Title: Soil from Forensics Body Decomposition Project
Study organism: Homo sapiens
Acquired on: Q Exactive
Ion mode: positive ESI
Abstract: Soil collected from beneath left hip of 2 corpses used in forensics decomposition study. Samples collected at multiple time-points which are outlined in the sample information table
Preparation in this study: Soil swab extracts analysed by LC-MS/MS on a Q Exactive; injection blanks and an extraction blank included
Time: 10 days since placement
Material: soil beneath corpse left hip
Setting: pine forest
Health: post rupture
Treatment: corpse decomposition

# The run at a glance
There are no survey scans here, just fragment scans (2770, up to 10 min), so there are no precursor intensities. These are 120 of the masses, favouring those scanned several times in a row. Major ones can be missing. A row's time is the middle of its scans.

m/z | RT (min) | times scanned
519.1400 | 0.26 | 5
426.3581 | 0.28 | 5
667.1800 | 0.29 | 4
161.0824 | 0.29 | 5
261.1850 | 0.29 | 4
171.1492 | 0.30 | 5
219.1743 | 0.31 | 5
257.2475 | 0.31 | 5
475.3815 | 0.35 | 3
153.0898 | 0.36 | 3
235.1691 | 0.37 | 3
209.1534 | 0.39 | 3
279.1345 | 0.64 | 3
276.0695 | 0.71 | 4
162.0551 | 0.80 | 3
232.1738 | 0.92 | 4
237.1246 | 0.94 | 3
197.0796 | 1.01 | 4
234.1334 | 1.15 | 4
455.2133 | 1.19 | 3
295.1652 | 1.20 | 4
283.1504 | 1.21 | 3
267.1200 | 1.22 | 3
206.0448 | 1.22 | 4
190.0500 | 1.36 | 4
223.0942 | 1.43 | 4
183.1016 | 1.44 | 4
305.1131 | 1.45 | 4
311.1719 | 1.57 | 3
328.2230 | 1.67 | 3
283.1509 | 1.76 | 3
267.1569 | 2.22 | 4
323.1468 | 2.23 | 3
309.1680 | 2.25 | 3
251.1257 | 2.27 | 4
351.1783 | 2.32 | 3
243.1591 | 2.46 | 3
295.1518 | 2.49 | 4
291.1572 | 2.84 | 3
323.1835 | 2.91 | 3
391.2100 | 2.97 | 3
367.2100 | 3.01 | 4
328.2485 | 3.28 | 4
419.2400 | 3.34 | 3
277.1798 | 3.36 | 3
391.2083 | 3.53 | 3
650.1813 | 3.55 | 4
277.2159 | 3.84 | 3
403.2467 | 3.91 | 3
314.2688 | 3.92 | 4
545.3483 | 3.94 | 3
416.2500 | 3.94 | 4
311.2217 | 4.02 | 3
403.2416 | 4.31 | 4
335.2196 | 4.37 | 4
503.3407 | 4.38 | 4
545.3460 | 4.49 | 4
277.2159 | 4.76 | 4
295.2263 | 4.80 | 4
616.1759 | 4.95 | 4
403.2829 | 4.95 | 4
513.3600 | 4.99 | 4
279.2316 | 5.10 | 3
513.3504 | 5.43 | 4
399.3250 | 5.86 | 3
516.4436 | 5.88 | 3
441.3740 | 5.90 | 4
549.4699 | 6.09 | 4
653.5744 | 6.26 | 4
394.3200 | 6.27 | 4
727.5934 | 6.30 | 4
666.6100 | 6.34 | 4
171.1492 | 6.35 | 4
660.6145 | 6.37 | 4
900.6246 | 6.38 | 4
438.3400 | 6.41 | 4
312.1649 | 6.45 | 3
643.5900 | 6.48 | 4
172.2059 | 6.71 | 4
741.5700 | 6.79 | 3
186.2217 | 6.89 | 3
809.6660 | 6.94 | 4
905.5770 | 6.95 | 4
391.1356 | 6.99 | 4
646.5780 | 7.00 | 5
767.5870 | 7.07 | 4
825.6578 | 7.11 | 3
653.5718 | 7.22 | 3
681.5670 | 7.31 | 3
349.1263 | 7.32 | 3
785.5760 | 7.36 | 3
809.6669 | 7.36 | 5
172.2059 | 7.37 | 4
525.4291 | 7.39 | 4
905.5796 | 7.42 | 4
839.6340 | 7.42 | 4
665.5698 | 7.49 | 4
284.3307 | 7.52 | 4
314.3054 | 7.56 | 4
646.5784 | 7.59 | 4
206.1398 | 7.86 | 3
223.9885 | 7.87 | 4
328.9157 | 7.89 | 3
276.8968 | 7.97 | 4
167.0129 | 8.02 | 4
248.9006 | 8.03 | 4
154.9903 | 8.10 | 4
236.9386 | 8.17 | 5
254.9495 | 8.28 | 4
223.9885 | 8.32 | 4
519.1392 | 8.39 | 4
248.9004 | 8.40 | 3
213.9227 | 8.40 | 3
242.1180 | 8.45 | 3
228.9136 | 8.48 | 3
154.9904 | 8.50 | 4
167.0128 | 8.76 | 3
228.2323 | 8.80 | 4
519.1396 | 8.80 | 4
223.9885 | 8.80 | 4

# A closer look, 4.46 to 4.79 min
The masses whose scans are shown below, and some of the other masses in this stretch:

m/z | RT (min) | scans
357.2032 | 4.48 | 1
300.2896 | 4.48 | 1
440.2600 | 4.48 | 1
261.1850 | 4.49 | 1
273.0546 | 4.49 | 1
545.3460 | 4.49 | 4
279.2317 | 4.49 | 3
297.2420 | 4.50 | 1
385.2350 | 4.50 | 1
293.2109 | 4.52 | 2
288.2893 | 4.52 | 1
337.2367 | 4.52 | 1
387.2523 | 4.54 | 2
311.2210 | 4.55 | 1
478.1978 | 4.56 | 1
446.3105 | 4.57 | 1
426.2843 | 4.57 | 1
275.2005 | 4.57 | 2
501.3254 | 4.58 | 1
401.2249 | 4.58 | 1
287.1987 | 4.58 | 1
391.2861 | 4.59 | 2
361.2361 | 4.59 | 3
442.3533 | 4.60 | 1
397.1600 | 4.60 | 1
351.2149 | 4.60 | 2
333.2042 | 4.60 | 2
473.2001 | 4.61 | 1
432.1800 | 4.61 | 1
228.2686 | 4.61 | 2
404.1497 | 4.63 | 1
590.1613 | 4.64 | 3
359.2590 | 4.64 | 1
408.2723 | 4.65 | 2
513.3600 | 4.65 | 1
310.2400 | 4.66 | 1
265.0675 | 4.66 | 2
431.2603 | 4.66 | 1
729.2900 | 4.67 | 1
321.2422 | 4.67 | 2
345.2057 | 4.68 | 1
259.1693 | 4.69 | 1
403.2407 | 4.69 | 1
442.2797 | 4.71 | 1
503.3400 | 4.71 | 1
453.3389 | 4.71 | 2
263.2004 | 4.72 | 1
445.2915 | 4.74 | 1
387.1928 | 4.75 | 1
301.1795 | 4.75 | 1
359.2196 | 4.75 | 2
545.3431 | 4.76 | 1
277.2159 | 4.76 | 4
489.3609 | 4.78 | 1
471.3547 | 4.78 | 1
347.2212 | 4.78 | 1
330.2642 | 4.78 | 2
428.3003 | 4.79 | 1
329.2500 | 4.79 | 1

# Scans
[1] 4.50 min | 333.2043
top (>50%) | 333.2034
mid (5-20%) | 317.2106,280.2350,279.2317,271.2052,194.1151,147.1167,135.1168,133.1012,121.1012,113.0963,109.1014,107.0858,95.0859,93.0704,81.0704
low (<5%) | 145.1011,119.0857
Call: C18H30NaO4+; most likely C18H30O4 as [M+Na]+. No structure assigned.

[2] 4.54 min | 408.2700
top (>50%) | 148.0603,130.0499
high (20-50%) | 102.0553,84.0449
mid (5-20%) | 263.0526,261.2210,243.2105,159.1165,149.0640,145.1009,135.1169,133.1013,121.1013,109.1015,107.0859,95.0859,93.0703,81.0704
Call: Small ions: 130.0499 C5H8NO3+, 102.0553 C4H8NO2+, 95.0859 C7H11+, 84.0449 C4H6NO+, 81.0704 C6H9+. Commonly read as 84.0449 (glutamate or glutamine fragment), though other structures fit.

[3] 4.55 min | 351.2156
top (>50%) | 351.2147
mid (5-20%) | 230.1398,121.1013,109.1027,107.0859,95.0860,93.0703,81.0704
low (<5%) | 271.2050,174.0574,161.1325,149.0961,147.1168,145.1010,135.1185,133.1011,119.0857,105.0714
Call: Ion formula C20H31O5+; adduct and structure open. A better scan would help confirm this.

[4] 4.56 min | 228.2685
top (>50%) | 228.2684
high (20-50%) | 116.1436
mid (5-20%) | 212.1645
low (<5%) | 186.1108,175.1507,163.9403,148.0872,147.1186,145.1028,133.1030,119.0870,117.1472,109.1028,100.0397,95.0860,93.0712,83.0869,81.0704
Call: Ion formula C15H34N+; adduct and structure open. Class: Organonitrogen compounds. A better scan would help confirm this.

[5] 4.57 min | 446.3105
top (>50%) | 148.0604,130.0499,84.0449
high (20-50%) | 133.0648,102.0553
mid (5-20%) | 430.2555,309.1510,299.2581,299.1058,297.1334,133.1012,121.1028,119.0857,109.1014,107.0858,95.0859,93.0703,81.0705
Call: Assigned ions: 148.0604 C5H10NO4+, 130.0499 C5H8NO3+, 84.0449 C4H6NO+. C23H44NO7+; most likely C23H43NO7 as [M+H]+. No structure assigned. Class: Carboxylic acids and derivatives.
Candidates for C23H43NO7 [M+H]+, with the chance of each:
CCCCCCCCC(O)C(O)CCCCCCCC(=O)NC(CCC(=O)O)C(=O)O (in silico), p=0.06
O=C(O)CCC(NC(=O)CC(O)CCCCCCCCCCCCCCCO)C(=O)O (in silico), p=0.05
CCCCCC(OC(=O)CCC(N)C(=O)O)C(O)CCCCCCCCCCC(=O)O, p=0.05
something else, p=0.84

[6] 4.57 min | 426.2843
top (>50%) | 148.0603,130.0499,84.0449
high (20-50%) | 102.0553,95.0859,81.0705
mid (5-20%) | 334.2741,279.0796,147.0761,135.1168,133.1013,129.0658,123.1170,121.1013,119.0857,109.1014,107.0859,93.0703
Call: Assigned ions: 148.0603 C5H10NO4+, 130.0499 C5H8NO3+, 102.0553 C4H8NO2+, 95.0859 C7H11+, 84.0449 C4H6NO+, 81.0705 C6H9+. C23H40NO6+; most likely C23H39NO6 as [M+H]+. No structure assigned. Class: Carboxylic acids and derivatives.

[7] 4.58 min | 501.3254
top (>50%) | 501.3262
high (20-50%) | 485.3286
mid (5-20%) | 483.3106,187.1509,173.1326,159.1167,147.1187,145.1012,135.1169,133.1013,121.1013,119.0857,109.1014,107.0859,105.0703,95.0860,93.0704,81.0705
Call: Small ions: 119.0857 C9H11+, 107.0859 C8H11+, 95.0860 C7H11+, 93.0704 C7H9+, 81.0705 C6H9+.

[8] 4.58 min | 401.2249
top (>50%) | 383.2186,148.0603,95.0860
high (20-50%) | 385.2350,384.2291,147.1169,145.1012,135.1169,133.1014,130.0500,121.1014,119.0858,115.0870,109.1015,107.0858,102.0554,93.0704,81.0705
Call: Small ions: 130.0500 C5H8NO3+, 115.0870 C5H11N2O+, 109.1015 C8H13+, 95.0860 C7H11+, 81.0705 C6H9+.

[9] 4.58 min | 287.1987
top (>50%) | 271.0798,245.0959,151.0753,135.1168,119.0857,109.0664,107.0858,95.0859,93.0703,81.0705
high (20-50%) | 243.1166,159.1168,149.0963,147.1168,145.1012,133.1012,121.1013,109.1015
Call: Small ions: 119.0857 C9H11+, 107.0858 C8H11+, 95.0859 C7H11+, 93.0703 C7H9+, 81.0705 C6H9+.

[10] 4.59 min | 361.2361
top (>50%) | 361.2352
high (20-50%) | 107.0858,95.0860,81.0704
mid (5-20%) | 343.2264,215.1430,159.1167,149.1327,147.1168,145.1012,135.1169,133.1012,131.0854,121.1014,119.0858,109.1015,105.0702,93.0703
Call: Neutral losses: H2O to 343.2264. Assigned ions: 95.0860 C7H11+, 81.0704 C6H9+. Ion formula probably C20H34NaO4+.

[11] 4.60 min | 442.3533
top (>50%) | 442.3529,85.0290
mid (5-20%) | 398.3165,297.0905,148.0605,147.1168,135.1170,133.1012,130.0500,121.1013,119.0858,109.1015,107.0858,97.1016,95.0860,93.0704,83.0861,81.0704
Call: Peaks explained: 107.0858 C8H11+, 95.0860 C7H11+, 85.0290 C4H5O2+, 81.0704 C6H9+. Level 3: CAR 18:1;O | C25H47NO5 | [M+H]+. Only the carbons, unsaturation and extra oxygens of the chain are known.

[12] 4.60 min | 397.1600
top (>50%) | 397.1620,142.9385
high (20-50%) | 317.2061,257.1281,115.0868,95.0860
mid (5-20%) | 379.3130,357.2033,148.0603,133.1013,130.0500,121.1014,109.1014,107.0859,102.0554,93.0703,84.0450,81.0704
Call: Neutral losses: SO3 to 317.2061. Small ions: 115.0868 C5H11N2O+, 109.1014 C8H13+, 102.0554 C4H8NO2+, 95.0860 C7H11+, 81.0704 C6H9+.

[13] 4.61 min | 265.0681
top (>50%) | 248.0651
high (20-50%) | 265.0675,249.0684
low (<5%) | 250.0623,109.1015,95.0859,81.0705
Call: Candidate ion formulas, none certain: C17H13OS+ 0.48; C8H13N2O8+ 0.08.

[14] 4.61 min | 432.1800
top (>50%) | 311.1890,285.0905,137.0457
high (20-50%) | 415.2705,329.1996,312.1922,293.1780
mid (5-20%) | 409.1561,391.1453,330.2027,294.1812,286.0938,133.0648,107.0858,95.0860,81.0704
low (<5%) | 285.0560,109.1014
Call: Small ions: 107.0858 C8H11+, 95.0860 C7H11+, 81.0704 C6H9+.

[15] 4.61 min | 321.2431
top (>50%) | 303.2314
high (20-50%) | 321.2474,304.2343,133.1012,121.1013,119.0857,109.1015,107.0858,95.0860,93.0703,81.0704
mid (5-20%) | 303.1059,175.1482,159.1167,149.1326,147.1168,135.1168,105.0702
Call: Peaks explained: 303.2314 C20H31O2+, 109.1015 C8H13+, 107.0858 C8H11+, 95.0860 C7H11+, 93.0703 C7H9+, 81.0704 C6H9+. Ion formula C20H33O3+; adduct and structure open.

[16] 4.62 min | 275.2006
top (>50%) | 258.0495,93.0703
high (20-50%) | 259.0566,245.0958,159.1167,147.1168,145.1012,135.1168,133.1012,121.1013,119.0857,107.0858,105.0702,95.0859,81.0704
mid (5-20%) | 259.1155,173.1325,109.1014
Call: Assigned ions: 107.0858 C8H11+, 105.0702 C8H9+, 93.0703 C7H9+. Ion formula C18H27O2+; adduct and structure open.

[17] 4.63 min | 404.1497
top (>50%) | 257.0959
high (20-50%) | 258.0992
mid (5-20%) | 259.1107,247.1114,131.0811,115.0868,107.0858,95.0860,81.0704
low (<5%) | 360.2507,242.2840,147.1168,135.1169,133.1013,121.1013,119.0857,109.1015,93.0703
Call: Small ions: 131.0811 C5H11N2O2+, 115.0868 C5H11N2O+, 107.0858 C8H11+, 95.0860 C7H11+, 81.0704 C6H9+.

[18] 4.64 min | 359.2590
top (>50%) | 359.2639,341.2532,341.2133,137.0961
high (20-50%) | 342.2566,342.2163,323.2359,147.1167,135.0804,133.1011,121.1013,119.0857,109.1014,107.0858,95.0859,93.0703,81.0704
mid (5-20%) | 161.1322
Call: Small ions: 109.1014 C8H13+, 107.0858 C8H11+, 95.0859 C7H11+, 93.0703 C7H9+, 81.0704 C6H9+.

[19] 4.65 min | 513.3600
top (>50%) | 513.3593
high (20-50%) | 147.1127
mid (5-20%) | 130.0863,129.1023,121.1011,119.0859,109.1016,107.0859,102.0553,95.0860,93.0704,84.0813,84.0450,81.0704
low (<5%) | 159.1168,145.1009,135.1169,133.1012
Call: Small ions: 107.0859 C8H11+, 102.0553 C4H8NO2+, 95.0860 C7H11+, 84.0813 C5H10N+, 84.0450 C4H6NO+. Commonly read as 84.0813 (lysine or pipecolate immonium), 84.0450 (glutamate or glutamine fragment), though other structures fit.

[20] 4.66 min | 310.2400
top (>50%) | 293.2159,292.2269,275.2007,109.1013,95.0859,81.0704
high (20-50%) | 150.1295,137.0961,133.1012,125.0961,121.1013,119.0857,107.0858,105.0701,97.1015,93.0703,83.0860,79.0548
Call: Neutral losses: NH3 to 293.2159. Small ions: 109.1013 C8H13+, 107.0858 C8H11+, 95.0859 C7H11+, 93.0703 C7H9+, 81.0704 C6H9+.

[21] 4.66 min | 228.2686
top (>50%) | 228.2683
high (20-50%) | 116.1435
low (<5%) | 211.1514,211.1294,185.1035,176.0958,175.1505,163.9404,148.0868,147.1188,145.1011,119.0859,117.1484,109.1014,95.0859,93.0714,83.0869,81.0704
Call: Ion formula C15H34N+; adduct and structure open. Class: Organonitrogen compounds. A better scan would help confirm this.

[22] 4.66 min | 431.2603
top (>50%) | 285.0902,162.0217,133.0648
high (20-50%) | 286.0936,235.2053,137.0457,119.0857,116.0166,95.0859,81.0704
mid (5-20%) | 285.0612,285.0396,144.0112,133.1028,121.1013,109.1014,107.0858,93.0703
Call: Small ions: 119.0857 C9H11+, 109.1014 C8H13+, 95.0859 C7H11+, 93.0703 C7H9+, 81.0704 C6H9+.

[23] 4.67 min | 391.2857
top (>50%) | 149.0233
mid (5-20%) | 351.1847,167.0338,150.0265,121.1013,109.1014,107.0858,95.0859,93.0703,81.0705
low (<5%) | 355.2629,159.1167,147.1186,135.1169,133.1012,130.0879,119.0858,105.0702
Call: Assigned ions: 167.0338 C8H7O4+, 149.0233 C8H5O3+, 95.0859 C7H11+, 81.0705 C6H9+. C24H39O4+; most likely C24H38O4 as [M+H]+. No structure assigned.
Candidates for C24H38O4 [M+H]+, with the chance of each:
7alpha-hydroxy-3-oxo-5beta-cholan-24-oate, CC(CCC(=O)O)C1CCC2C3C(O)CC4CC(=O)CCC4(C)C3CCC12C, p=0.15
Dioctyl Phthalate, CCCCCCCCOC(=O)c1ccccc1C(=O)OCCCCCCCC, p=0.04
CCCCCCC(C)OC(=O)c1ccccc1C(=O)OC(C)CCCCCC, p=0.04
something else, p=0.77

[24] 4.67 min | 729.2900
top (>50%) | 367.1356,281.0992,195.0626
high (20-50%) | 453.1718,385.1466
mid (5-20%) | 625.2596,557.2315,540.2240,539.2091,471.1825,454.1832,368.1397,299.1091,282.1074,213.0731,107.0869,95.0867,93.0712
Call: C32H50NaO17+; most likely C32H50O17 as [M+Na]+. No structure assigned. Class: Carboxylic acids and derivatives.
Candidates for C32H50O17 [M+Na]+, with the chance of each:
CC(O)CC(=O)OC(C)CC(=O)OC(C)CC(=O)OC(C)CC(=O)OC(C)CC(=O)OC(C)CC(=O)OC(C)CC(=O)OC(C)CC(=O)O (in silico), p=0.23
something else, p=0.77

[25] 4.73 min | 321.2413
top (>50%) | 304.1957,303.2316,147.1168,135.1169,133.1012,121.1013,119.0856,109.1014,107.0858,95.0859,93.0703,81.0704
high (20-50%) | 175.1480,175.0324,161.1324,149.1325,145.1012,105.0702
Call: Assigned ions: 303.2316 C20H31O2+, 95.0859 C7H11+, 81.0704 C6H9+. C20H33O3+; most likely C20H32O3 as [M+H]+. No structure assigned.

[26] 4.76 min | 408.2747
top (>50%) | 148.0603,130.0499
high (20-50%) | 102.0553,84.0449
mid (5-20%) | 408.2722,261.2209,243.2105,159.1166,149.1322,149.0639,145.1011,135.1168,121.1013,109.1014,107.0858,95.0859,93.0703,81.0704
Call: Comes out with scan 6, and the two masses fit one molecule, C23H39NO6, as [M+H]+ there and [M+H-H2O]+ here. The ion is then C23H38NO5+.

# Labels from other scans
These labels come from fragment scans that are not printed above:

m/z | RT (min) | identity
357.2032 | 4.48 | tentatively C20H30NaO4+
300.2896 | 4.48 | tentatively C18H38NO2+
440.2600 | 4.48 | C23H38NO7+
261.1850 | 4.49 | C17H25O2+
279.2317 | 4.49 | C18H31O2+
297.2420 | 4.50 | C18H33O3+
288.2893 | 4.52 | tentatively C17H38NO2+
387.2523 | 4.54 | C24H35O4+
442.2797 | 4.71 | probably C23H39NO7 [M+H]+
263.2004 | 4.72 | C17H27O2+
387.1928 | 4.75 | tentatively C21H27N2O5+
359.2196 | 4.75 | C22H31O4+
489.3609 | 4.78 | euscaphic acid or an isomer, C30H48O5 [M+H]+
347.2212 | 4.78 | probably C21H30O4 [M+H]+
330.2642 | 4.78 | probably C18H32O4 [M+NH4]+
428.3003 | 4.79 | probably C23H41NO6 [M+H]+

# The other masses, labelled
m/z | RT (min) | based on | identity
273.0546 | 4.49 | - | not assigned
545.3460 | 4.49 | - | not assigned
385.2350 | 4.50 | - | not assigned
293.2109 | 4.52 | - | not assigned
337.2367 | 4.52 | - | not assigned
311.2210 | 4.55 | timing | probably [M+H]+ of the molecule that gives 333.2042 (C18H30O4)
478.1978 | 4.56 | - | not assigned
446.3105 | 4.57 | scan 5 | probably C23H43NO7 [M+H]+
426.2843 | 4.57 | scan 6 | probably C23H39NO6 [M+H]+
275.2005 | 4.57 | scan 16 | C18H27O2+
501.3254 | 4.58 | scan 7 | not assigned
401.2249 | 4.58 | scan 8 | not assigned
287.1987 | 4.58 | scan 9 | not assigned
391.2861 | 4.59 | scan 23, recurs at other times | probably C24H38O4 [M+H]+ (perhaps background, or a peak's tail)
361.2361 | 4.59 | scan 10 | tentatively C20H34NaO4+
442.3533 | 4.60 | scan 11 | CAR 18:1;O, C25H47NO5 [M+H]+
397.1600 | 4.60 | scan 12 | not assigned
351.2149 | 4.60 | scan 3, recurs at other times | probably C20H31O5+ (perhaps background, or a peak's tail)
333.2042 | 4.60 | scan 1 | probably C18H30O4 [M+Na]+
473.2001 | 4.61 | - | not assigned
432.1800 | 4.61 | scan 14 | not assigned
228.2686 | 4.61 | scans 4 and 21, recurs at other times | probably C15H34N+ (perhaps background, or a peak's tail)
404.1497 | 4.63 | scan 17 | not assigned
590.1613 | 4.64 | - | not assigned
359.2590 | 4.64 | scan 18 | not assigned
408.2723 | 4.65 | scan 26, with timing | probably [M+H-H2O]+ of the molecule that gives 426.2843 (C23H39NO6)
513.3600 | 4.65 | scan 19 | not assigned
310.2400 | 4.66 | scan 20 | not assigned
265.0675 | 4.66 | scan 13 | not assigned
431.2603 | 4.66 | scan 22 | not assigned
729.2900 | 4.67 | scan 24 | probably C32H50O17 [M+Na]+
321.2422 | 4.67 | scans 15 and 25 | probably C20H32O3 [M+H]+
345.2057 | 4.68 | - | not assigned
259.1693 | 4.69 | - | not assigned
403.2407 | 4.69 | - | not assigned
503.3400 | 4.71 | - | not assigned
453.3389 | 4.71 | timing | probably [M+H-2H2O]+ of the molecule that gives 489.3609 (euscaphic acid or an isomer)
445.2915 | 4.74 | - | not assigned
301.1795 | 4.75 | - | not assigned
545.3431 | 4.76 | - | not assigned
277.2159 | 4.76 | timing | probably [M+H-2H2O]+ of the molecule that gives 330.2642 (C18H32O4)
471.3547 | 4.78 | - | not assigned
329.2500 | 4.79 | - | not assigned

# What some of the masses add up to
- At 4.57 min, 2 masses probably come from one molecule, C23H39NO6: 426.2843 [M+H]+ and 408.2723 [M+H-H2O]+.
- At 4.60 min, 2 masses probably come from one molecule, C18H30O4: 333.2042 [M+Na]+ and 311.2210 [M+H]+.
- At 4.78 min, 2 masses probably come from one molecule, euscaphic acid or an isomer (C30H48O5): 489.3609 [M+H]+ and 453.3389 [M+H-2H2O]+.
- At 4.78 min, 2 masses probably come from one molecule, C18H32O4: 330.2642 [M+NH4]+ and 277.2159 [M+H-2H2O]+.